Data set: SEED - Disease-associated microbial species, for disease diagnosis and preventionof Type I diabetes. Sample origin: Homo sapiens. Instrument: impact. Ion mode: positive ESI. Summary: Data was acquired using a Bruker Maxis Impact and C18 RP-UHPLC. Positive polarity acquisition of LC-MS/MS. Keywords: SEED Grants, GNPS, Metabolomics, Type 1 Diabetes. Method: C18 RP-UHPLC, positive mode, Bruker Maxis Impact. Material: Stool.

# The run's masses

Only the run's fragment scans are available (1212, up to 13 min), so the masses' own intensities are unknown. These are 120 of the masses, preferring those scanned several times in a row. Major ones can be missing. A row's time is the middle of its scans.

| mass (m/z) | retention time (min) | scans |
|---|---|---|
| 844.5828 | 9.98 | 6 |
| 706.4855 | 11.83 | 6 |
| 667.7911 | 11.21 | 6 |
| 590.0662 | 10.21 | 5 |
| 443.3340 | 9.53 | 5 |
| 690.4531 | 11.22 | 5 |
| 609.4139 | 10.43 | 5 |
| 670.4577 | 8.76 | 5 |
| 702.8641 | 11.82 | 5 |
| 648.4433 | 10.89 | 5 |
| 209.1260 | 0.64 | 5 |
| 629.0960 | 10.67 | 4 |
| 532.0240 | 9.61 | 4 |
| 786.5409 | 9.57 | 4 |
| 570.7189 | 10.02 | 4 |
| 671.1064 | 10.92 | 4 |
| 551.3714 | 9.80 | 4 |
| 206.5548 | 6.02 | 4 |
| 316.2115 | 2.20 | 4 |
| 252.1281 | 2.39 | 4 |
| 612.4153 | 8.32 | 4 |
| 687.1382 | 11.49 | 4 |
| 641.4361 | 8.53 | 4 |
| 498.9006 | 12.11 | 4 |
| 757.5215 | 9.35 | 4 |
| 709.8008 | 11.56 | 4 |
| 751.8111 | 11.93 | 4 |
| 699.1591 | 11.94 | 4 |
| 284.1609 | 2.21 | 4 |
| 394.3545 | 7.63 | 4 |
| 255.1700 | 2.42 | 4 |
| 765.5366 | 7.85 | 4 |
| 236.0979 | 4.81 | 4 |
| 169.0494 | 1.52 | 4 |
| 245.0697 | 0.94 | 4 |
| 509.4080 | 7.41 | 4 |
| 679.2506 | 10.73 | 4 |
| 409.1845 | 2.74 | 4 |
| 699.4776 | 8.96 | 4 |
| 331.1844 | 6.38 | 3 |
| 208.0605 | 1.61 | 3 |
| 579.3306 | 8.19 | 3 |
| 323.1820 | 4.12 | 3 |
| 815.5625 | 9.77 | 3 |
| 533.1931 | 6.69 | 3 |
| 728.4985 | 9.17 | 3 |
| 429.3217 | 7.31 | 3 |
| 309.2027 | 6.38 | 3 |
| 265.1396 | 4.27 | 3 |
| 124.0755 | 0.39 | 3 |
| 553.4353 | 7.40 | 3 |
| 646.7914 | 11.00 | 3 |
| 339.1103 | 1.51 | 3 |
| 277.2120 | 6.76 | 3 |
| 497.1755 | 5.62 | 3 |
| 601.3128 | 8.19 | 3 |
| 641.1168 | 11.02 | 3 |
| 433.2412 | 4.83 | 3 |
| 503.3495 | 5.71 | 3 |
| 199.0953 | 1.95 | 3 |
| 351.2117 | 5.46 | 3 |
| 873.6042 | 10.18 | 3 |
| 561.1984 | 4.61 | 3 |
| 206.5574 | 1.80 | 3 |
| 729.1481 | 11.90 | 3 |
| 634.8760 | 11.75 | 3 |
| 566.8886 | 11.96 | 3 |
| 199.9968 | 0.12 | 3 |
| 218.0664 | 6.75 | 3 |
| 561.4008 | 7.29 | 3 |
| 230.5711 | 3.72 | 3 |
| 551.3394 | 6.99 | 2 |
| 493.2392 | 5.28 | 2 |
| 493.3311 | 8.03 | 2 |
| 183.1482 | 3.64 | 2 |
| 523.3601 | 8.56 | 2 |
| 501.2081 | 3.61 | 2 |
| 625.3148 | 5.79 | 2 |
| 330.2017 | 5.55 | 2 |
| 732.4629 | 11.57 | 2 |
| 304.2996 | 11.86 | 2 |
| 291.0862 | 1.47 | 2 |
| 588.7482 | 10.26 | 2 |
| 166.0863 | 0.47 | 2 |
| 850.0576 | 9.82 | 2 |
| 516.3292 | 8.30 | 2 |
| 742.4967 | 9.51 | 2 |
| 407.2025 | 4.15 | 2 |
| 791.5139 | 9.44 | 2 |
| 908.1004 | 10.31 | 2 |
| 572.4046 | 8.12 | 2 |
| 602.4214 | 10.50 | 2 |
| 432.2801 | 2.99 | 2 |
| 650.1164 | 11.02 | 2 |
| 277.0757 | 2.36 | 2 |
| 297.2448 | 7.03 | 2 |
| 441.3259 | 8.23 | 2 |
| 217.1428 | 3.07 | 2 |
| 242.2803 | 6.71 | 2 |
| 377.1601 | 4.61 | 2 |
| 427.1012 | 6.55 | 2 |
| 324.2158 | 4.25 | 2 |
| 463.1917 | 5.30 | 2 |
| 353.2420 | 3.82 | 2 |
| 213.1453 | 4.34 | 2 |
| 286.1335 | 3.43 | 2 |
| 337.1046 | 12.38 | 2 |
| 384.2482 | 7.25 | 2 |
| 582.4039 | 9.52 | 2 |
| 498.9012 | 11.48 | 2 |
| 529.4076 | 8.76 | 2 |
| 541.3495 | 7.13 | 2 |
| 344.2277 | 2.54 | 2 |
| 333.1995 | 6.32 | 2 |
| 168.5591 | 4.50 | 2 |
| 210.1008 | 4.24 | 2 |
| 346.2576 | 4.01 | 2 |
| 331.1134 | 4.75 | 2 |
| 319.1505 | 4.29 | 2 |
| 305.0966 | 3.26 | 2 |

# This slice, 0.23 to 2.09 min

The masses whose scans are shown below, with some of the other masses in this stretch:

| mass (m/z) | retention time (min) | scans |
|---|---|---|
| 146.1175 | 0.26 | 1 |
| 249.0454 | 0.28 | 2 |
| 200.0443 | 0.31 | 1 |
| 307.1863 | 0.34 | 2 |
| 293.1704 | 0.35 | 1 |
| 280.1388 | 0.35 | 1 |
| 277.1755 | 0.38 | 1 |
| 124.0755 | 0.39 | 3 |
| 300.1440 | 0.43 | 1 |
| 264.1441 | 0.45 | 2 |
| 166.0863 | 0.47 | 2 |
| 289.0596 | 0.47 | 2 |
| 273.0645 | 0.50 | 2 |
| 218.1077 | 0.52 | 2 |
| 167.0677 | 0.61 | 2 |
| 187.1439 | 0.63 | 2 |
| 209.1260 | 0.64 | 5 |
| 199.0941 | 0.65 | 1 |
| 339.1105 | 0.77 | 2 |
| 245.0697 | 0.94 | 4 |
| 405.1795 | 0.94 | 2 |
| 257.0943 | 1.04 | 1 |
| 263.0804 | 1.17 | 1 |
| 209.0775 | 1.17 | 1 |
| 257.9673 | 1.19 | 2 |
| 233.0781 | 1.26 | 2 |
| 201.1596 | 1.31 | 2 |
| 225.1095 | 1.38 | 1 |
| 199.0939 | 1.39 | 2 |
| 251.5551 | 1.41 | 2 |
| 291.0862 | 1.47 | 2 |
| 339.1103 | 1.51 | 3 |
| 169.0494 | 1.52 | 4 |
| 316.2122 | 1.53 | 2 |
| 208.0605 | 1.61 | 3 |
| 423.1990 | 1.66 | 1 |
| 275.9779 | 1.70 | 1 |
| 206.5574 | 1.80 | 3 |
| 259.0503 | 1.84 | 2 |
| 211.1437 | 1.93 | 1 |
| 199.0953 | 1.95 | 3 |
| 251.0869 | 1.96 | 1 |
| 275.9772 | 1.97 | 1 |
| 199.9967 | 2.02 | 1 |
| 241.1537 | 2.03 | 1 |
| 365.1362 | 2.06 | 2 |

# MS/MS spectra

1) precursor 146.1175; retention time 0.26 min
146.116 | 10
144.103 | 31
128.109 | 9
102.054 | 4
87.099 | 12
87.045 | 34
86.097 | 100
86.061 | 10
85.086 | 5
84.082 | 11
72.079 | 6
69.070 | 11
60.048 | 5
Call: Composition C7H16NO2+; not identified further.
Peak assignments: 146.116 C7H16NO2+ (precursor) | 128.109 C7H14NO+ (loss of H2O) | 102.054 C4H8NO2+ (loss of C3H8) | 87.045 C4H7O2+ (loss of C3H9N) | 86.097 C5H12N+ (loss of C2H4O2) | 86.061 C4H8NO+ (loss of C3H8O) | 84.082 C5H10N+ (loss of C2H6O2) | 72.079 C4H10N+ (loss of C3H6O2) | 69.070 C5H9+ (loss of C2H7NO2)

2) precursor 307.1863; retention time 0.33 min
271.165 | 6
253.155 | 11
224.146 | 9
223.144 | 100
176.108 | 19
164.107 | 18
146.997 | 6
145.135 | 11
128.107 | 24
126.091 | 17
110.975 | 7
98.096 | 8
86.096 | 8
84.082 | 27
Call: Likely formula C13H26N2O6 ([M+H]+, ion C13H27N2O6+). Likely class: Organooxygen compounds.
Chance of each structure for C13H26N2O6 [M+H]+: CC(=O)NCCCCCNCC(=O)C(O)C(O)C(O)CO (in silico) (0.18) | CC(=O)NCCCCCNCC1(O)OC(CO)C(O)C1O (in silico) (0.03) | something else (0.79)
Peak assignments: 271.165 C13H23N2O4+ (loss of 2 H2O) | 253.155 C13H21N2O3+ (loss of 3 H2O) | 223.144 C12H19N2O2+ | 176.108 C11H14NO+ | 164.107 C10H14NO+ | 145.135 C7H17N2O+ | 128.107 C7H14NO+ | 126.091 C7H12NO+ | 98.096 C6H12N+ | 86.096 C5H12N+ | 84.082 C5H10N+

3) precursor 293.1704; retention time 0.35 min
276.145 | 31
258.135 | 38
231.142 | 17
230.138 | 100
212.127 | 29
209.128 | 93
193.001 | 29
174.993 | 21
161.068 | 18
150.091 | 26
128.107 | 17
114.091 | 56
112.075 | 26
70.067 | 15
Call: Composition C12H25N2O6+; not identified further.
Peak assignments: 276.145 C12H22NO6+ (loss of NH3) | 258.135 C12H20NO5+ (loss of H2O + NH3) | 230.138 C11H20NO4+ (loss of CH5NO2) | 212.127 C11H18NO3+ | 209.128 C11H17N2O2+ | 150.091 C9H12NO+ | 128.107 C7H14NO+ | 114.091 C6H12NO+ | 112.075 C6H10NO+ | 70.067 C4H8N+

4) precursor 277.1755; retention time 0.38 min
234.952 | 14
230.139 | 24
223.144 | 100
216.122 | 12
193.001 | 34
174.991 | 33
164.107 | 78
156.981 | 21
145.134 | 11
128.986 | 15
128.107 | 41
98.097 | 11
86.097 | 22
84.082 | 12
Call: Likely formula C12H24N2O5 ([M+H]+, ion C12H25N2O5+). A better scan would help confirm this.
Chance of each structure for C12H24N2O5 [M+H]+: CC(=O)NCCCCCNCC(=O)C(O)C(O)CO (in silico) (0.11) | CC(=O)NCCCCCNCC1(O)OCC(O)C1O (in silico) (0.04) | something else (0.85)
Peak assignments: 230.139 C11H20NO4+ (loss of CH5NO) | 223.144 C12H19N2O2+ (loss of 3 H2O) | 216.122 C10H18NO4+ (loss of C2H7NO) | 164.107 C10H14NO+ | 145.134 C7H17N2O+ | 128.107 C7H14NO+ | 98.097 C6H12N+ | 86.097 C5H12N+ | 84.082 C5H10N+

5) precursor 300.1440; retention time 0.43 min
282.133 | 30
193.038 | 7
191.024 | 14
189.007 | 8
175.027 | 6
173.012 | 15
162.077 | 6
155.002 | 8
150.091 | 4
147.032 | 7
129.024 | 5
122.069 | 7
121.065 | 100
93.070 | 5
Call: Tentative composition C14H22NO6+.
Peak assignments: 282.133 C14H20NO5+ (loss of H2O) | 162.077 C6H12NO4+ | 150.091 C9H12NO+ | 121.065 C8H9O+ | 93.070 C7H9+

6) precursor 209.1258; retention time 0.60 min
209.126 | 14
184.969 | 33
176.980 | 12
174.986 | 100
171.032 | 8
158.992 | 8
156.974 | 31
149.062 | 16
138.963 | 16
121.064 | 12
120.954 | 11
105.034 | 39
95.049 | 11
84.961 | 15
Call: Composition C9H18N2NaO2+; not identified further. Another ion of the same compound would help confirm this. Much of the strong signal is not assigned to this ion.

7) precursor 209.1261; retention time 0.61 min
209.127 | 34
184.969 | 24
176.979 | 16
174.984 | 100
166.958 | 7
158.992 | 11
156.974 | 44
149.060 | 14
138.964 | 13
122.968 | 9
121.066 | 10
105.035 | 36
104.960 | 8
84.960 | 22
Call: Tentative composition C11H17N2O2+. A better scan would help confirm this. Much of the strong signal is not assigned to this ion.

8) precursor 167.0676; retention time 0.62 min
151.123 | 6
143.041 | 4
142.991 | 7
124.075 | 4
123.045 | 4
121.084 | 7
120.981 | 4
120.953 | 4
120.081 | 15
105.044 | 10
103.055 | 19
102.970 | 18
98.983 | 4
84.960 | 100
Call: Reads as inorganic or metal-containing ion. A better scan would help confirm this.

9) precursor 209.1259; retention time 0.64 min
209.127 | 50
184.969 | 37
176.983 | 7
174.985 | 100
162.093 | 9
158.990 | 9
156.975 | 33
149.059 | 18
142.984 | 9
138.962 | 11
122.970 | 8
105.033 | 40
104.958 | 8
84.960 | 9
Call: Composition C9H18N2NaO2+; not identified further. Another ion of the same compound would help confirm this. Much of the strong signal is not assigned to this ion.

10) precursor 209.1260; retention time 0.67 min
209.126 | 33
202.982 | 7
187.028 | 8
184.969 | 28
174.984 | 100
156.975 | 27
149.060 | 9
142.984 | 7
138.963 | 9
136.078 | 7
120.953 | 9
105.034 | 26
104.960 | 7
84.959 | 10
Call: Tentative composition C11H17N2O2+. A better scan would help confirm this. Much of the strong signal is not assigned to this ion.

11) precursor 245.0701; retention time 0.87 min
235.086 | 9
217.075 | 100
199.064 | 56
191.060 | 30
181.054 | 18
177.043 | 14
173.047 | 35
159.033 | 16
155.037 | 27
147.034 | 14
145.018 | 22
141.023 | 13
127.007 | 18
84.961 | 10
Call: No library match. Tentative formulas, best first: C8H13N4O3S+ 0.46. Losses from the precursor: CO to 217.075, CH2O2 to 199.064, CH2O2 + H2O to 181.054.

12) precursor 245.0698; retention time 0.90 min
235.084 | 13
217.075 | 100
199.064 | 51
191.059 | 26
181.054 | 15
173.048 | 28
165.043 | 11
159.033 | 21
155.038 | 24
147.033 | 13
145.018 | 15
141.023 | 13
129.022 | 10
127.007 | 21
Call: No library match. Tentative formulas, best first: C8H13N4O3S+ 0.41; C13H10FN2O2+ 0.13. Losses from the precursor: CO to 217.075, CH2O2 to 199.064, CH2O2 + H2O to 181.054.

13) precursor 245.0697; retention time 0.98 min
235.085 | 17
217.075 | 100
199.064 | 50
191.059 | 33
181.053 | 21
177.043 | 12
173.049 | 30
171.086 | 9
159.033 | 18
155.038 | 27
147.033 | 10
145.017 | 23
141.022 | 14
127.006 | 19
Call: Reads as metal adduct ion. A better scan would help confirm this.

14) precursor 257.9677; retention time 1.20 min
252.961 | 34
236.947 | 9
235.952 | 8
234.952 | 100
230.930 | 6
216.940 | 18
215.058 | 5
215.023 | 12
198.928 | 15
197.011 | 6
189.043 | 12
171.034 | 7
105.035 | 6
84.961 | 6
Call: Reads as inorganic or metal-containing ion.

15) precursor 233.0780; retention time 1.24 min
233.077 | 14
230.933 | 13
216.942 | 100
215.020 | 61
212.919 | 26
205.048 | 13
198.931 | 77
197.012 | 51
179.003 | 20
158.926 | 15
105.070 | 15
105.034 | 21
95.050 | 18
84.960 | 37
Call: Reads as inorganic or metal-containing ion. A better scan would help confirm this.

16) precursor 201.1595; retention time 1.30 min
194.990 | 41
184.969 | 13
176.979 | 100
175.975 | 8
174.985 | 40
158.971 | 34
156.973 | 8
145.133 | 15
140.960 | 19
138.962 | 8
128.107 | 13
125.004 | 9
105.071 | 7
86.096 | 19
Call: Composition C10H21N2O2+; not identified further. A better scan would help confirm this. Much of the strong signal is not assigned to this ion.

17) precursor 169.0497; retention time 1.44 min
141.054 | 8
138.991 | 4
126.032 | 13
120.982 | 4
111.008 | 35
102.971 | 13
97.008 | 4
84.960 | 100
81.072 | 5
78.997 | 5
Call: Composition C8H9O4+; not identified further. Much of the strong signal is not assigned to this ion.

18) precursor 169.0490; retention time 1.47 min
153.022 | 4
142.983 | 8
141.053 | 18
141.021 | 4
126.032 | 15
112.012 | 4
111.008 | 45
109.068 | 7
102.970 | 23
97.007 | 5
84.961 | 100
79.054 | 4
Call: Composition C8H9O4+; not identified further. Much of the strong signal is not assigned to this ion.

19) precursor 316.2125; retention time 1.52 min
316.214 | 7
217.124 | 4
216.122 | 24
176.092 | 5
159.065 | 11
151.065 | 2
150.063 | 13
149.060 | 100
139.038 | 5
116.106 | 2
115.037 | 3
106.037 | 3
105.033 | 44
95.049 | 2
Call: Tentative composition C16H30NO5+. A better scan would help confirm this.
Chance of each structure for C16H29NO5 [M+H]+: COC(=O)CCC(=O)OCCN1C(C)(C)CC(O)CC1(C)C (0.23) | something else (0.77)
Peak assignments: 316.214 C16H30NO5+ (precursor) | 216.122 C10H18NO4+ | 176.092 C7H14NO4+ | 159.065 C7H11O4+ | 149.060 C9H9O2+ | 139.038 C7H7O3+ | 105.033 C7H5O+

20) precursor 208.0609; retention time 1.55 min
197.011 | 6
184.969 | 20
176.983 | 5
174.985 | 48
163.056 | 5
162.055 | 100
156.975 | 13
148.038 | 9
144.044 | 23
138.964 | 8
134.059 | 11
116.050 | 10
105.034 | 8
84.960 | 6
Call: Likely calcium adduct ion: CaC7H15NO2Na+.

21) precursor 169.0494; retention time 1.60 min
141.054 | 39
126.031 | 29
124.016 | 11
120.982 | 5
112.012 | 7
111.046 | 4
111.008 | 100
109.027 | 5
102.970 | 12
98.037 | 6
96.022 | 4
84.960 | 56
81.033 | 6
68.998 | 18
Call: Tentatively 2,6-Dimethoxyquinone, COC1=CC(=O)C=C(OC)C1=O (C8H8O4, [M+H]+). Likely class: Organooxygen compounds.
Chance of each structure for C8H8O4 [M+H]+: 2,6-Dimethoxyquinone, COC1=CC(=O)C=C(OC)C1=O (0.59) | 2,5-Dimethoxy-1,4-benzoquinone, COC1=CC(=O)C(OC)=CC1=O (0.14) | 4,5-dimethoxycyclohexa-3,5-diene-1,2-dione, COC1=CC(=O)C(=O)C=C1OC (0.05) | 3,5-dimethoxycyclohexa-3,5-diene-1,2-dione, COC1=CC(=O)C(=O)C(OC)=C1 (0.04) | something else (0.18)
Peak assignments: 141.054 C7H9O3+ (loss of CO) | 111.046 C6H7O2+ (loss of C2H2O2) | 111.008 C5H3O3+ (loss of C3H6O) | 109.027 C6H5O2+ (loss of C2H4O2) | 81.033 C5H5O+ (loss of C3H4O3) | 68.998 C3HO2+

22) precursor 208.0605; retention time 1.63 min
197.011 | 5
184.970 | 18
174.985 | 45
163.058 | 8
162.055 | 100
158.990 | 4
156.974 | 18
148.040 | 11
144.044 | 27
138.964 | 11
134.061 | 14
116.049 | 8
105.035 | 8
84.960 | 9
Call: Likely calcium adduct ion: CaC7H15NO2Na+.

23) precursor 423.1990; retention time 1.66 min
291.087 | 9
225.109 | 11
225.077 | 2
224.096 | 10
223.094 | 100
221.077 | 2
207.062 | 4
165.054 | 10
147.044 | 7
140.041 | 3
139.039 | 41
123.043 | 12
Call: Composition C20H32NaO8+; not identified further.
Peak assignments: 291.087 C13H16NaO6+ | 225.109 C10H18NaO4+ | 207.062 C9H12NaO4+ | 147.044 C9H7O2+ | 139.039 C7H7O3+

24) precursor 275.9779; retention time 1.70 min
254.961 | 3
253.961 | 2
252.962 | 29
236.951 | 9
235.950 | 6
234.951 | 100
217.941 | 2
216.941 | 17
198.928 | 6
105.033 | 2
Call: Reads as inorganic or metal-containing ion.

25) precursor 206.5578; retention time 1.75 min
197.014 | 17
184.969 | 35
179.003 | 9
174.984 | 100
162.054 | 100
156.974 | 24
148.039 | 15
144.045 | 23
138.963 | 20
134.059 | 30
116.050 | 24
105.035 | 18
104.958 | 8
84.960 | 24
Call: Reads as inorganic or metal-containing ion. A better scan would help confirm this.

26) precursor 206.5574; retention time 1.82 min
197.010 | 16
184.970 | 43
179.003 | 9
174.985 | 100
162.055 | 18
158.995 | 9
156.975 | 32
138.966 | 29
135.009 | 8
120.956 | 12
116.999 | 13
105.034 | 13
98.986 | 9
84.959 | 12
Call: Reads as inorganic or metal-containing ion.

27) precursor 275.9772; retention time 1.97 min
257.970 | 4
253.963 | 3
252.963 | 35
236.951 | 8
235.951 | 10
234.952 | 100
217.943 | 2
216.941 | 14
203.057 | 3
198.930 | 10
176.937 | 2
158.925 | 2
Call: Reads as inorganic or metal-containing ion.

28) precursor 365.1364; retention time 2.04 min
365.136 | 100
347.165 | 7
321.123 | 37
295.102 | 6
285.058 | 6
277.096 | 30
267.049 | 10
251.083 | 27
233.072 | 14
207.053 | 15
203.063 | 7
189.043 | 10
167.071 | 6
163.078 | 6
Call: Reads as metal adduct ion.

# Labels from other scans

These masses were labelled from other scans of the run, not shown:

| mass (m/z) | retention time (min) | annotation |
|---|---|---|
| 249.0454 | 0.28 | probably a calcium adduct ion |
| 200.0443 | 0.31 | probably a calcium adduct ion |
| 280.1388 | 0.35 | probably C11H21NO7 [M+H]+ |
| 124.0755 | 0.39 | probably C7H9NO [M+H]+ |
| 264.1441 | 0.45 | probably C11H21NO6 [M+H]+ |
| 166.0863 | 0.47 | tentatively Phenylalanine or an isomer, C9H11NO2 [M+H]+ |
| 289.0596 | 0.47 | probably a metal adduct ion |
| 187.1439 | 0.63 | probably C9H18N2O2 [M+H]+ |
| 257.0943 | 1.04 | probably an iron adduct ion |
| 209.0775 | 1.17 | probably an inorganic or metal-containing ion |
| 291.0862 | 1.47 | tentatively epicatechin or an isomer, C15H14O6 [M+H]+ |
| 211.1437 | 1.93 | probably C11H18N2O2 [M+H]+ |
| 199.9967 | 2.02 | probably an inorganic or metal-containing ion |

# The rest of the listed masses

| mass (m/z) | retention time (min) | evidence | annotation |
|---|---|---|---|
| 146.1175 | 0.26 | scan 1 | C7H16NO2+ |
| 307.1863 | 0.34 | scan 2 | probably C13H26N2O6 [M+H]+ |
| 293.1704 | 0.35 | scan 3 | C12H25N2O6+ |
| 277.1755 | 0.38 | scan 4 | probably C12H24N2O5 [M+H]+ |
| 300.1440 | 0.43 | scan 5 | tentatively C14H22NO6+ |
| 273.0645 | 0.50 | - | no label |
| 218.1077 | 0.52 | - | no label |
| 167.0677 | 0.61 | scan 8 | probably an inorganic or metal-containing ion |
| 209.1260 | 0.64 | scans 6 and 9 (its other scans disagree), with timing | probably [M+Na]+ of the molecule that gives 187.1439 (C9H18N2O2) |
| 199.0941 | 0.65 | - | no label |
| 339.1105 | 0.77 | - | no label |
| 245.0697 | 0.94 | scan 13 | probably a metal adduct ion |
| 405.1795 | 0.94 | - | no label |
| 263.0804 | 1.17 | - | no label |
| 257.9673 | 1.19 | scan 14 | probably an inorganic or metal-containing ion |
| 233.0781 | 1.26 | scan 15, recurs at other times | probably an inorganic or metal-containing ion (perhaps background, or a peak's tail) |
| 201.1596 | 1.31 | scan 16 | probably C10H21N2O2+ (the spectrum may be mixed) |
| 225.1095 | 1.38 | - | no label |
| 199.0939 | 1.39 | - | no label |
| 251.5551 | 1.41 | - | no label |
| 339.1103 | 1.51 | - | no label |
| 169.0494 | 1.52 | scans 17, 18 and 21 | tentatively 2,6-Dimethoxyquinone, C8H8O4 [M+H]+ |
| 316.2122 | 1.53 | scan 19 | tentatively C16H30NO5+ |
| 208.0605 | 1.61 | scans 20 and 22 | probably a calcium adduct ion |
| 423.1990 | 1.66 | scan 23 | C20H32NaO8+ |
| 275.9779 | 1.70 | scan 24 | probably an inorganic or metal-containing ion |
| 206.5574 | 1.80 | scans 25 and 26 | probably an inorganic or metal-containing ion |
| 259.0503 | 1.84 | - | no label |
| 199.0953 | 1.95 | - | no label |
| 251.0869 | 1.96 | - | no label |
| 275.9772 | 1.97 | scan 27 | probably an inorganic or metal-containing ion |
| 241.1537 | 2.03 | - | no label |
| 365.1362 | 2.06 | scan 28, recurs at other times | probably a metal adduct ion (perhaps background, or a peak's tail) |

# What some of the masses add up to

- At 0.63 min, 2 masses probably come from one molecule, C9H18N2O2: 187.1439 [M+H]+ and 209.1260 [M+Na]+.